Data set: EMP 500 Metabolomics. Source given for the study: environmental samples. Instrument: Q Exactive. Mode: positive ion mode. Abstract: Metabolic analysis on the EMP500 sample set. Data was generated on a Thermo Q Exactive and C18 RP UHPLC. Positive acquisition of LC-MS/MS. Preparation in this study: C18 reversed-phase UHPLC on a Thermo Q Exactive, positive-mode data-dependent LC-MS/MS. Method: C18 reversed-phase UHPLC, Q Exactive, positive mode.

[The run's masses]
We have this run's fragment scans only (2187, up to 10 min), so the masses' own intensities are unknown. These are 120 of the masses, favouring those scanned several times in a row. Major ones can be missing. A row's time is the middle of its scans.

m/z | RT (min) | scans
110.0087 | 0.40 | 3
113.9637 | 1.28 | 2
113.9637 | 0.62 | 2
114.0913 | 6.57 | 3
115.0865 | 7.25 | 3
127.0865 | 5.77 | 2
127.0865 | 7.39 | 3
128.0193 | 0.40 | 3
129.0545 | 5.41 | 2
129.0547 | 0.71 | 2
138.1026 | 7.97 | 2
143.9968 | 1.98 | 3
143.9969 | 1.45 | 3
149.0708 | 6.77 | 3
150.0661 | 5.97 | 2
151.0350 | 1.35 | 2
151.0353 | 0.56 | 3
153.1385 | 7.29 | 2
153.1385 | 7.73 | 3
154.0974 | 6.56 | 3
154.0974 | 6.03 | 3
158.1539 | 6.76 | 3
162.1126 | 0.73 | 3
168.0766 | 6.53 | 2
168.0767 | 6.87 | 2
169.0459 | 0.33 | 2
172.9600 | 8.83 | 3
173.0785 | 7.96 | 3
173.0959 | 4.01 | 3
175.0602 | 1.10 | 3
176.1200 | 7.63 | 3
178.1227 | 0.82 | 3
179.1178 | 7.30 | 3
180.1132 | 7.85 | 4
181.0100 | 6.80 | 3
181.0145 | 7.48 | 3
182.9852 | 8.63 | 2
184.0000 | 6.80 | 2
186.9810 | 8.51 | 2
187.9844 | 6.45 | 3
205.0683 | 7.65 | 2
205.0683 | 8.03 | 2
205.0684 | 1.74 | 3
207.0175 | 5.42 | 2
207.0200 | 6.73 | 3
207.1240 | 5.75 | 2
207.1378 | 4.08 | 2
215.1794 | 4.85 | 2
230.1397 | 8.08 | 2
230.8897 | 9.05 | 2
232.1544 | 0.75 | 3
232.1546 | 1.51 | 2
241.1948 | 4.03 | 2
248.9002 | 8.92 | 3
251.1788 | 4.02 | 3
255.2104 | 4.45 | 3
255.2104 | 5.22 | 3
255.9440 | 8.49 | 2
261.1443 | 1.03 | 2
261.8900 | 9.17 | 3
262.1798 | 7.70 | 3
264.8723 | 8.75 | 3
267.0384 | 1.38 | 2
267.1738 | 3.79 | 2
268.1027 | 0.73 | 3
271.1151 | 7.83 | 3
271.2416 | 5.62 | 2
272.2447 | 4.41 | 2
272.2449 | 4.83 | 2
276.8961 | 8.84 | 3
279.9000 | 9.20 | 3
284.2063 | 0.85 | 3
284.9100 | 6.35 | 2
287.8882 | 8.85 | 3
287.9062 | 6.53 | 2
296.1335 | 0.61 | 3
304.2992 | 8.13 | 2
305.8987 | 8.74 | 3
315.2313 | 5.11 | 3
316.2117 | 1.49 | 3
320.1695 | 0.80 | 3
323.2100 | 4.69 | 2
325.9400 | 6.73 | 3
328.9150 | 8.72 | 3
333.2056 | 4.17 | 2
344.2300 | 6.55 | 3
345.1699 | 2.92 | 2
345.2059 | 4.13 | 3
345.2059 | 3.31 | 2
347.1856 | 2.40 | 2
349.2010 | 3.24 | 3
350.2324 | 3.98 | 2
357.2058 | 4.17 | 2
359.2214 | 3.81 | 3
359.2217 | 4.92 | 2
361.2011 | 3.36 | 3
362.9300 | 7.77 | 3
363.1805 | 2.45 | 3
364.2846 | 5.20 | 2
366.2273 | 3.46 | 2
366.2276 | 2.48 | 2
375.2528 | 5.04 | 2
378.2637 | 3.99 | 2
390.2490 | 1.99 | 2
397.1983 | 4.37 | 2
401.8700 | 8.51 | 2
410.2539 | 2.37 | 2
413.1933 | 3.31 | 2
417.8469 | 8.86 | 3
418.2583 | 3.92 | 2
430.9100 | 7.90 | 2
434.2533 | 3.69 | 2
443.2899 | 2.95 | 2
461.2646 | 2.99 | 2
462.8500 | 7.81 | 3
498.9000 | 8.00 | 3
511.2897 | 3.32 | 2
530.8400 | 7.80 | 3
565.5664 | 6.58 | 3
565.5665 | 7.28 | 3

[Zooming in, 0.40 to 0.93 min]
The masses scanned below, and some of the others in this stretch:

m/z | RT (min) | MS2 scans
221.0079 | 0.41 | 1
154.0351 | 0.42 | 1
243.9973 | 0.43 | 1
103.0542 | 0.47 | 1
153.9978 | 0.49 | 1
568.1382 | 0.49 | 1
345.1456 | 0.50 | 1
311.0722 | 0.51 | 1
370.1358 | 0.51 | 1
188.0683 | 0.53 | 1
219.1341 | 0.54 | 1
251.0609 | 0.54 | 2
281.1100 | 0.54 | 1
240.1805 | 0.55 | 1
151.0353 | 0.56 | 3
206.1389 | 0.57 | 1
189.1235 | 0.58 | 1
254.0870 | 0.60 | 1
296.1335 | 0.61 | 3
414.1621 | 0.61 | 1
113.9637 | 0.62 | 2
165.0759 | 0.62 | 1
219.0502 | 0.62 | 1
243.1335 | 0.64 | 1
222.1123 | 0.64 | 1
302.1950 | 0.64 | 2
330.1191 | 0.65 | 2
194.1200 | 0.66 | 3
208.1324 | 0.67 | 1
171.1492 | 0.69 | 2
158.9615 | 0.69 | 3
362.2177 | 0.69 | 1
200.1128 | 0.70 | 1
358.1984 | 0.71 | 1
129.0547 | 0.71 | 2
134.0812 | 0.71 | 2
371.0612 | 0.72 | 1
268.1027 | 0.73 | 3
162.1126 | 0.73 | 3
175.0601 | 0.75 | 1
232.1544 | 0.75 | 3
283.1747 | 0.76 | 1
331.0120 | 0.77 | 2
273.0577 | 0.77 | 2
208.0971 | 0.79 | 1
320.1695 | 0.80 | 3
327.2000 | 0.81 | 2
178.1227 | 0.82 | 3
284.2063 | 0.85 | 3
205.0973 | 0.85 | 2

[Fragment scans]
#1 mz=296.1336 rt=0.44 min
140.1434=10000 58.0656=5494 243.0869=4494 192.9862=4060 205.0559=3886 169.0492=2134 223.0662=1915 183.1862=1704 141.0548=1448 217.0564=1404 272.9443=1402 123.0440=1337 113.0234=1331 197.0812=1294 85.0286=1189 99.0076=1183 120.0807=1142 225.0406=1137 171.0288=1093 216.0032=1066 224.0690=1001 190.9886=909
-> The ion is C11H22NO8+. A better scan would help confirm this.
Fragment ions: 243.0869 C11H15O6+ (loss of 2 H2O + NH3) | 224.0690 C11H12O5+• | 197.0812 C10H13O4+ | 169.0492 C8H9O4+ | 141.0548 C7H9O3+ | 123.0440 C7H7O2+ | 113.0234 C5H5O3+ | 99.0076 C4H3O3+ | 85.0286 C4H5O2+

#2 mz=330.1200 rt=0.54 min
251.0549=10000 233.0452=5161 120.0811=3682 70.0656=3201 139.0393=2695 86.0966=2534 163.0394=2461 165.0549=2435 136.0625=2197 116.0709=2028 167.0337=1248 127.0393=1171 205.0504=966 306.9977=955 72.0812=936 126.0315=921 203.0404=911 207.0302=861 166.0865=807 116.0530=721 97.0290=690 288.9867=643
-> Fragments with one fitting formula: 139.0393 C7H7O3+, 127.0393 C6H7O3+, 120.0811 C8H10N+, 116.0709 C5H10NO2+, 97.0290 C5H5O2+, 86.0966 C5H12N+, 72.0812 C4H10N+, 70.0656 C4H8N+. Possible markers: 120.0811 (phenylalanine immonium), 86.0966 (leucine or isoleucine immonium), 70.0656 (proline immonium).

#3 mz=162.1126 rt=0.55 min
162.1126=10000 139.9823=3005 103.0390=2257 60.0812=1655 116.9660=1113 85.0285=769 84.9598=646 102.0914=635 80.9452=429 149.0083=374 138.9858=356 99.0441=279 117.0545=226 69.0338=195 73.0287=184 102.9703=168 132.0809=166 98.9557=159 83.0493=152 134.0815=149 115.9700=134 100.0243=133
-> The ion is C7H16NO3+.

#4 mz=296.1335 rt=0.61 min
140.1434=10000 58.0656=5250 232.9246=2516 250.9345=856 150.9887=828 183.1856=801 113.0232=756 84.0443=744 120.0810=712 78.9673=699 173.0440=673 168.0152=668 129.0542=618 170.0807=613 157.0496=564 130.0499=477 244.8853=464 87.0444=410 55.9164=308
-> The ion is C11H22NO8+. A better scan would help confirm this.
Fragment ions: 170.0807 C8H12NO3+ | 157.0496 C7H9O4+ | 129.0542 C6H9O3+ | 113.0232 C5H5O3+ | 87.0444 C4H7O2+

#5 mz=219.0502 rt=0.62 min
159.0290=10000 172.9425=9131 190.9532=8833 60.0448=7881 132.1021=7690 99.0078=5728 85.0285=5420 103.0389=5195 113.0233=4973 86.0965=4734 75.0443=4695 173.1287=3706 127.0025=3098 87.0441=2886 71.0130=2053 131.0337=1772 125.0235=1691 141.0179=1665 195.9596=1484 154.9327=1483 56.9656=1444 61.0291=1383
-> Mass differences fit C2H4O2 to 159.0290. Fragments with one fitting formula: 127.0025 C5H3O4+, 125.0235 C6H5O3+, 113.0233 C5H5O3+, 103.0389 C4H7O3+, 99.0078 C4H3O3+, 87.0441 C4H7O2+, 85.0285 C4H5O2+, 75.0443 C3H7O2+, 71.0130 C3H3O2+, 61.0291 C2H5O2+, 60.0448 C2H6NO+.

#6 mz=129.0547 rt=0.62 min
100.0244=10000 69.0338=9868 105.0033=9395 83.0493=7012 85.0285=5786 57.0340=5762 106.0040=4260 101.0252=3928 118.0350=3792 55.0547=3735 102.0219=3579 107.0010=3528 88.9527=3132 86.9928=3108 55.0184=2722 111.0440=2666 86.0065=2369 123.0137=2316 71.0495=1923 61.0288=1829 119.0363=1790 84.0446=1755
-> Mass differences fit H2O to 111.0440, CH2O2 to 83.0493, C2H4O2 to 69.0338, C2H2O3 to 55.0547. Fragments with one fitting formula: 85.0285 C4H5O2+, 84.0446 C4H6NO+, 83.0493 C5H7O+, 71.0495 C4H7O+, 69.0338 C4H5O+, 61.0288 C2H5O2+, 57.0340 C3H5O+, 55.0547 C4H7+, 55.0184 C3H3O+. Possible markers: 84.0446 (glutamate or glutamine fragment).

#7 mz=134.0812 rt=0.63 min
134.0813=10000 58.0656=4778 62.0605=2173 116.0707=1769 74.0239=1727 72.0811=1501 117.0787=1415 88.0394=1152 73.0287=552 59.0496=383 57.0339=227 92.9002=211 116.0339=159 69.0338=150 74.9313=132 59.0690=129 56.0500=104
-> The ion is C5H12NO3+.
Fragment ions: 134.0813 precursor | 116.0707 C5H10NO2+ (loss of H2O) | 88.0394 C3H6NO2+ (loss of C2H6O) | 74.0239 C2H4NO2+ (loss of C3H8O) | 73.0287 C3H5O2+ (loss of C2H7NO) | 72.0811 C4H10N+ (loss of CH2O3) | 62.0605 C2H8NO+ (loss of C3H4O2) | 59.0496 C3H7O+ (loss of C2H5NO2) | 58.0656 C3H8N+ (loss of C2H4O3) | 57.0339 C3H5O+ (loss of C2H7NO2)

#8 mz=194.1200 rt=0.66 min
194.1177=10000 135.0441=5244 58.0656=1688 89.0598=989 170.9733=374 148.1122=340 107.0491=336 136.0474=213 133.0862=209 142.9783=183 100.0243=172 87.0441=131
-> Ion C11H16NO2+, likely [M+H]+ of C11H15NO2; structure open.
Candidates for C11H15NO2 [M+H]+, with the chance of each: Butyl 4-aminobenzoate, CCCCOC(=O)c1ccc(N)cc1: 0.20 | pentyl pyridine-4-carboxylate, CCCCCOC(=O)c1ccncc1: 0.04 | something else: 0.76
Fragment ions: 194.1177 precursor | 148.1122 C10H14N+ (loss of CH2O2) | 135.0441 C8H7O2+ (loss of C3H9N) | 107.0491 C7H7O+ (loss of C4H9NO) | 58.0656 C3H8N+

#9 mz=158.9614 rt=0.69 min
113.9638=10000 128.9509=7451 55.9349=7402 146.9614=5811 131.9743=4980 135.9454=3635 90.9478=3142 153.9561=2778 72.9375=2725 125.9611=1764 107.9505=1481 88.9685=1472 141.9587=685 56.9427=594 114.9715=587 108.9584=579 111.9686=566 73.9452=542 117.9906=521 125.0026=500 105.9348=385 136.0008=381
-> Reads as salt cluster ion.

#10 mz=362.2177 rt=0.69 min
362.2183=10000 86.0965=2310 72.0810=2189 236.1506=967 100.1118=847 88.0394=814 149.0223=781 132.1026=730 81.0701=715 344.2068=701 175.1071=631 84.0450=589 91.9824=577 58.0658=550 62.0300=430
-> Mass differences fit H2O to 344.2068. Tentative formulas, best first: C17H32NO7+, score 0.61. If right, neutral C17H31NO7, [M+H]+. Under C17H32NO7+: assigned product ions: 344.2068 C17H30NO6+, 236.1506 C10H22NO5+, 132.1026 C6H14NO2+, 100.1118 C6H14N+, 88.0394 C3H6NO2+, 86.0965 C5H12N+, 84.0450 C4H6NO+, 81.0701 C6H9+, 72.0810 C4H10N+, 58.0658 C3H8N+.

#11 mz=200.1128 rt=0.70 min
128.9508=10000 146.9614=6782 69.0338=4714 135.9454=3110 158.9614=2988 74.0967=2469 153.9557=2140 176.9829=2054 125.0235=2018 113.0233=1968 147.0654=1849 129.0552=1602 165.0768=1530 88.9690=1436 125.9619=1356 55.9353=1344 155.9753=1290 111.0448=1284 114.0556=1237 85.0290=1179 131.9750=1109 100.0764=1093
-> The ion is C6H18NO6+. Much of the strong signal is not assigned to this ion.

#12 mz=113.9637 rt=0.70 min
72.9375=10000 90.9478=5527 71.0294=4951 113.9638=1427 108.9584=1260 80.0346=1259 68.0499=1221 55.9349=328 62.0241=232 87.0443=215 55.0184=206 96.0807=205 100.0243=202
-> Reads as iron adduct ion (FeC2H4NO+).

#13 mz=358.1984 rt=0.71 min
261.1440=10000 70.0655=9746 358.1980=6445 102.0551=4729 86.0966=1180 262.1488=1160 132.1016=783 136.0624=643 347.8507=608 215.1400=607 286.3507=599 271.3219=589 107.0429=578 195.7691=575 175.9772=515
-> Ion C16H28N3O6+, likely [M+H]+ of C16H27N3O6; structure open. A better scan would help confirm this.
Candidates for C16H27N3O6 [M+H]+, with the chance of each: Ile-Pro-Glu, CCC(C)C(N)C(=O)N1CCCC1C(=O)NC(CCC(=O)O)C(=O)O: 0.09 | Leu-Pro-Glu, CC(C)CC(N)C(=O)N1CCCC1C(=O)NC(CCC(=O)O)C(=O)O: 0.08 | something else: 0.83
Fragment ions: 358.1980 precursor | 261.1440 C11H21N2O5+ (loss of C5H7NO) | 215.1400 C10H19N2O3+ | 132.1016 C6H14NO2+ | 102.0551 C4H8NO2+ | 86.0966 C5H12N+ | 70.0655 C4H8N+

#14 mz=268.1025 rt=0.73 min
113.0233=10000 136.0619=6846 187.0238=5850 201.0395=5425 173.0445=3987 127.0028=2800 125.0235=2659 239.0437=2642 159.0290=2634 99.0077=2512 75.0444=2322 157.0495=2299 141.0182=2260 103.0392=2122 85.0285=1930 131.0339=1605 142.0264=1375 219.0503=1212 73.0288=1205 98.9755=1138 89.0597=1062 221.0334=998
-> Ion C9H18NO8+, likely [M+NH4]+ of C9H14O8; structure open.
Fragment ions: 219.0503 C8H11O7+ | 201.0395 C8H9O6+ | 187.0238 C7H7O6+ | 173.0445 C7H9O5+ | 159.0290 C6H7O5+ | 157.0495 C7H9O4+ | 142.0264 C6H6O4+• | 141.0182 C6H5O4+ | 131.0339 C5H7O4+ | 127.0028 C5H3O4+ | 125.0235 C6H5O3+ | 113.0233 C5H5O3+ | 103.0392 C4H7O3+ | 99.0077 C4H3O3+ | 89.0597 C4H9O2+ | 85.0285 C4H5O2+ | 75.0444 C3H7O2+ | 73.0288 C3H5O2+

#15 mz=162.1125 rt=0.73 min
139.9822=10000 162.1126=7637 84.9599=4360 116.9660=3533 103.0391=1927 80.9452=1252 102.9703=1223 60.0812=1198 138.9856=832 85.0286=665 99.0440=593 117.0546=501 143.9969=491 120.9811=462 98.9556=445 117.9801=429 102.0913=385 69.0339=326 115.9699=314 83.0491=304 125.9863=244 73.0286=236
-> The ion is C7H16NO3+. Much of the strong signal is not assigned to this ion.

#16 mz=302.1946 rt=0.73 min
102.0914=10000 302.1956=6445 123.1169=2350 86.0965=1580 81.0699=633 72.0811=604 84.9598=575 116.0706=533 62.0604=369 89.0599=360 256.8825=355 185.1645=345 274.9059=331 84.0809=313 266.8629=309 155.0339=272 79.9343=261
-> Tentatively CC1(C)CC(OC(=O)CCC(=O)O)CC(C)(C)N1CCO (C15H27NO5, [M+H]+).
Candidates for C15H27NO5 [M+H]+, with the chance of each: CC1(C)CC(OC(=O)CCC(=O)O)CC(C)(C)N1CCO: 0.62 | CC1(C)CC(O)CC(C)(C)N1CCOC(=O)CCC(=O)O: 0.05 | CCON1C(C)(C)CC(OC(=O)CCC(=O)O)CC1(C)C: 0.04 | CC(O)N1C(C)(C)CC(OC(=O)CCC(=O)O)CC1(C)C: 0.03 | something else: 0.26
Fragment ions: 302.1956 precursor | 123.1169 C9H15+ | 116.0706 C5H10NO2+ | 102.0914 C5H12NO+ | 86.0965 C5H12N+ | 81.0699 C6H9+ | 72.0811 C4H10N+

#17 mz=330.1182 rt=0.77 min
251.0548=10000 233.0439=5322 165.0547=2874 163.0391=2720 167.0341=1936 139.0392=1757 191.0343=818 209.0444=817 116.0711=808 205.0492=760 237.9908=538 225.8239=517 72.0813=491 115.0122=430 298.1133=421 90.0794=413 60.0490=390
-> Precursor ion composition C14H20NO8+; no structure assigned.
Fragment ions: 251.0548 C12H11O6+ | 233.0439 C12H9O5+ | 209.0444 C10H9O5+ | 205.0492 C11H9O4+ | 167.0341 C8H7O4+ | 165.0547 C9H9O3+ | 163.0391 C9H7O3+ | 139.0392 C7H7O3+ | 116.0711 C5H10NO2+ | 72.0813 C4H10N+

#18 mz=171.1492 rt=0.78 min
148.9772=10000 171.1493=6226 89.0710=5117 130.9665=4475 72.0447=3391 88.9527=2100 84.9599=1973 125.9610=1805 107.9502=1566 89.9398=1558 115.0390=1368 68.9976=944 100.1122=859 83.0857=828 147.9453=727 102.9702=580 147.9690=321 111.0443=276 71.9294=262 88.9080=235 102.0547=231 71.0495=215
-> Best ion formula, uncertain: C9H19N2O+. Much of the strong signal is not assigned to this ion.

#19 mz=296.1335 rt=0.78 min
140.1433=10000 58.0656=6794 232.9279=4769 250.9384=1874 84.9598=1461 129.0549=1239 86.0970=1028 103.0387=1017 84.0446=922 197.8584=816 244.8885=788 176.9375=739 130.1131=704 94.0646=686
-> Best ion formula, uncertain: C12H18N5O4+. A better scan would help confirm this.
Candidates for C12H17N5O4 [M+H]+, with the chance of each: N6,N6-Dimethyladenosine, CN(C)c1ncnc2c1ncn2C1OC(CO)C(O)C1O: 0.12 | n6-ethyladenosine, CCNc1ncnc2c1ncn2C1OC(CO)C(O)C1O: 0.03 | something else: 0.85
Fragment ions: 140.1433 C9H18N+ | 129.0549 C6H9O3+ | 103.0387 C4H7O3+ | 94.0646 C6H8N+ | 86.0970 C5H12N+ | 84.0446 C4H6NO+ | 58.0656 C3H8N+

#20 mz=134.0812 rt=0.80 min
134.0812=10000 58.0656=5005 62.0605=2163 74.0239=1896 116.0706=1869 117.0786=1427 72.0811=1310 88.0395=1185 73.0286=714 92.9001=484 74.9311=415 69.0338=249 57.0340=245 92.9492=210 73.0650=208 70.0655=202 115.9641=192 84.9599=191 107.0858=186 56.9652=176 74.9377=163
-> The ion is C5H12NO3+.
Fragment ions: 134.0812 precursor | 116.0706 C5H10NO2+ (loss of H2O) | 88.0395 C3H6NO2+ (loss of C2H6O) | 74.0239 C2H4NO2+ (loss of C3H8O) | 73.0650 C4H9O+ (loss of CH3NO2) | 73.0286 C3H5O2+ (loss of C2H7NO) | 72.0811 C4H10N+ (loss of CH2O3) | 70.0655 C4H8N+ (loss of CH2O2 + H2O) | 69.0338 C4H5O+ | 62.0605 C2H8NO+ (loss of C3H4O2) | 58.0656 C3H8N+ (loss of C2H4O3) | 57.0340 C3H5O+ (loss of C2H7NO2)

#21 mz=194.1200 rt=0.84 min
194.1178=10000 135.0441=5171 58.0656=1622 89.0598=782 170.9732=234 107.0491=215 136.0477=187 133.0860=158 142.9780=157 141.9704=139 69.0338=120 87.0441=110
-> Ion C11H16NO2+, likely [M+H]+ of C11H15NO2; structure open.
Candidates for C11H15NO2 [M+H]+, with the chance of each: Butyl 4-aminobenzoate, CCCCOC(=O)c1ccc(N)cc1: 0.20 | pentyl pyridine-4-carboxylate, CCCCCOC(=O)c1ccncc1: 0.04 | something else: 0.76
Fragment ions: 194.1178 precursor | 135.0441 C8H7O2+ (loss of C3H9N) | 107.0491 C7H7O+ (loss of C4H9NO) | 58.0656 C3H8N+

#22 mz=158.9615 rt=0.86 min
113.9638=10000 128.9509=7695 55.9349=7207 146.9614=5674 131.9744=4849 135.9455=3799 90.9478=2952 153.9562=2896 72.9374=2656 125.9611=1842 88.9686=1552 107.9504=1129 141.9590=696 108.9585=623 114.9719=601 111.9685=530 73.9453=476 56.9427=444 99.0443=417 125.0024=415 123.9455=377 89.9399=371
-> Reads as salt cluster ion.

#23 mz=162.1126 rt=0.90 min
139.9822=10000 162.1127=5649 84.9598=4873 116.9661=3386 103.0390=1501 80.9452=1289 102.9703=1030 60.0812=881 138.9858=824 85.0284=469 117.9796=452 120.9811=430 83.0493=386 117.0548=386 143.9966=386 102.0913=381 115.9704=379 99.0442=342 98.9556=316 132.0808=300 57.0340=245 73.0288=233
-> The ion is C7H16NO3+. Much of the strong signal is not assigned to this ion.

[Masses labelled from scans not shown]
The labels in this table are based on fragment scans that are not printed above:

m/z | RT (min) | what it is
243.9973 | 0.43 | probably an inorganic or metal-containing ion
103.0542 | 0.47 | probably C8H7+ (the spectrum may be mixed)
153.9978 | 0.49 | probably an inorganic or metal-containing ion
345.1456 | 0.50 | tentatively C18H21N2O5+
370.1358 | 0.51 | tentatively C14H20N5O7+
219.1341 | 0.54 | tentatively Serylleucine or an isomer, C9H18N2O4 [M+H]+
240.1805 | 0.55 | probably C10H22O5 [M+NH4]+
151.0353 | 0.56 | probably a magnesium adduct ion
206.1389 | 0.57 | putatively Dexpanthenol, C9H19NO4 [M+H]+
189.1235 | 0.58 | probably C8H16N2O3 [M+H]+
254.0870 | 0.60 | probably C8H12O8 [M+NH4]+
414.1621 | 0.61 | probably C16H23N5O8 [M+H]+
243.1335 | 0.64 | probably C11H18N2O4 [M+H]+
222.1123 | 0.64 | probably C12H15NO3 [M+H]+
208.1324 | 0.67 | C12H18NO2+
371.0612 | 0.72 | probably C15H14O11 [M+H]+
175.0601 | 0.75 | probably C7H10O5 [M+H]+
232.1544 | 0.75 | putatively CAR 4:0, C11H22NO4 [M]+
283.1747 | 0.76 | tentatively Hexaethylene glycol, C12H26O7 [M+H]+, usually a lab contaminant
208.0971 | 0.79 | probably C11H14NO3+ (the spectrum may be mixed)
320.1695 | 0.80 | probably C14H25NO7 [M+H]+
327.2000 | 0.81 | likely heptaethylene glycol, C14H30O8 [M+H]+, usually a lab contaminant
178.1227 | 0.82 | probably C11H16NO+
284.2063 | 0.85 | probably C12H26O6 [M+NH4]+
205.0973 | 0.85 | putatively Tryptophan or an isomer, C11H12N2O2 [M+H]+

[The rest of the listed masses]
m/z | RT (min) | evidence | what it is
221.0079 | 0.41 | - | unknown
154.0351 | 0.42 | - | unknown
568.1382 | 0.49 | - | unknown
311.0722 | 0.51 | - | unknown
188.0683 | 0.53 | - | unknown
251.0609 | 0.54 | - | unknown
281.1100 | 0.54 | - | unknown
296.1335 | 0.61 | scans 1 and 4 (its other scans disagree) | probably C11H22NO8+
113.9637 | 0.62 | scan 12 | probably an iron adduct ion
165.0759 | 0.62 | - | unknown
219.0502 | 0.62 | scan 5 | unknown
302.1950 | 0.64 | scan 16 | tentatively CC1(C)CC(OC(=O)CCC(=O)O)CC(C)(C)N1CCO, C15H27NO5 [M+H]+, usually a lab contaminant
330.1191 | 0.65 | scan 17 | C14H20NO8+
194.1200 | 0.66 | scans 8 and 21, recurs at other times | probably C11H15NO2 [M+H]+ (perhaps background, or a peak's tail)
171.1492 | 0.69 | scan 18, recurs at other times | tentatively C9H19N2O+ (the spectrum may be mixed) (perhaps background, or a peak's tail)
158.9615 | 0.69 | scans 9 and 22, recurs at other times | probably a salt cluster ion (perhaps background, or a peak's tail)
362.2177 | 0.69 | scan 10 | unknown
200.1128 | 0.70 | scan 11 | probably C6H18NO6+ (the spectrum may be mixed)
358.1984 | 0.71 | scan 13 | probably C16H27N3O6 [M+H]+
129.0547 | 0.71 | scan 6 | unknown
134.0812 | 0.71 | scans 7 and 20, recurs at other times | C5H12NO3+ (perhaps background, or a peak's tail)
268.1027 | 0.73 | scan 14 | probably C9H14O8 [M+NH4]+
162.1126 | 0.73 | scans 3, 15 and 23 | probably C7H16NO3+
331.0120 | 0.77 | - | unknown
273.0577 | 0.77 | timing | probably [M+Na]+ of the molecule that gives 268.1027 (C9H14O8)

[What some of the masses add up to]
- At 0.73 min, 2 masses probably come from one molecule, C9H14O8: 268.1027 [M+NH4]+ and 273.0577 [M+Na]+.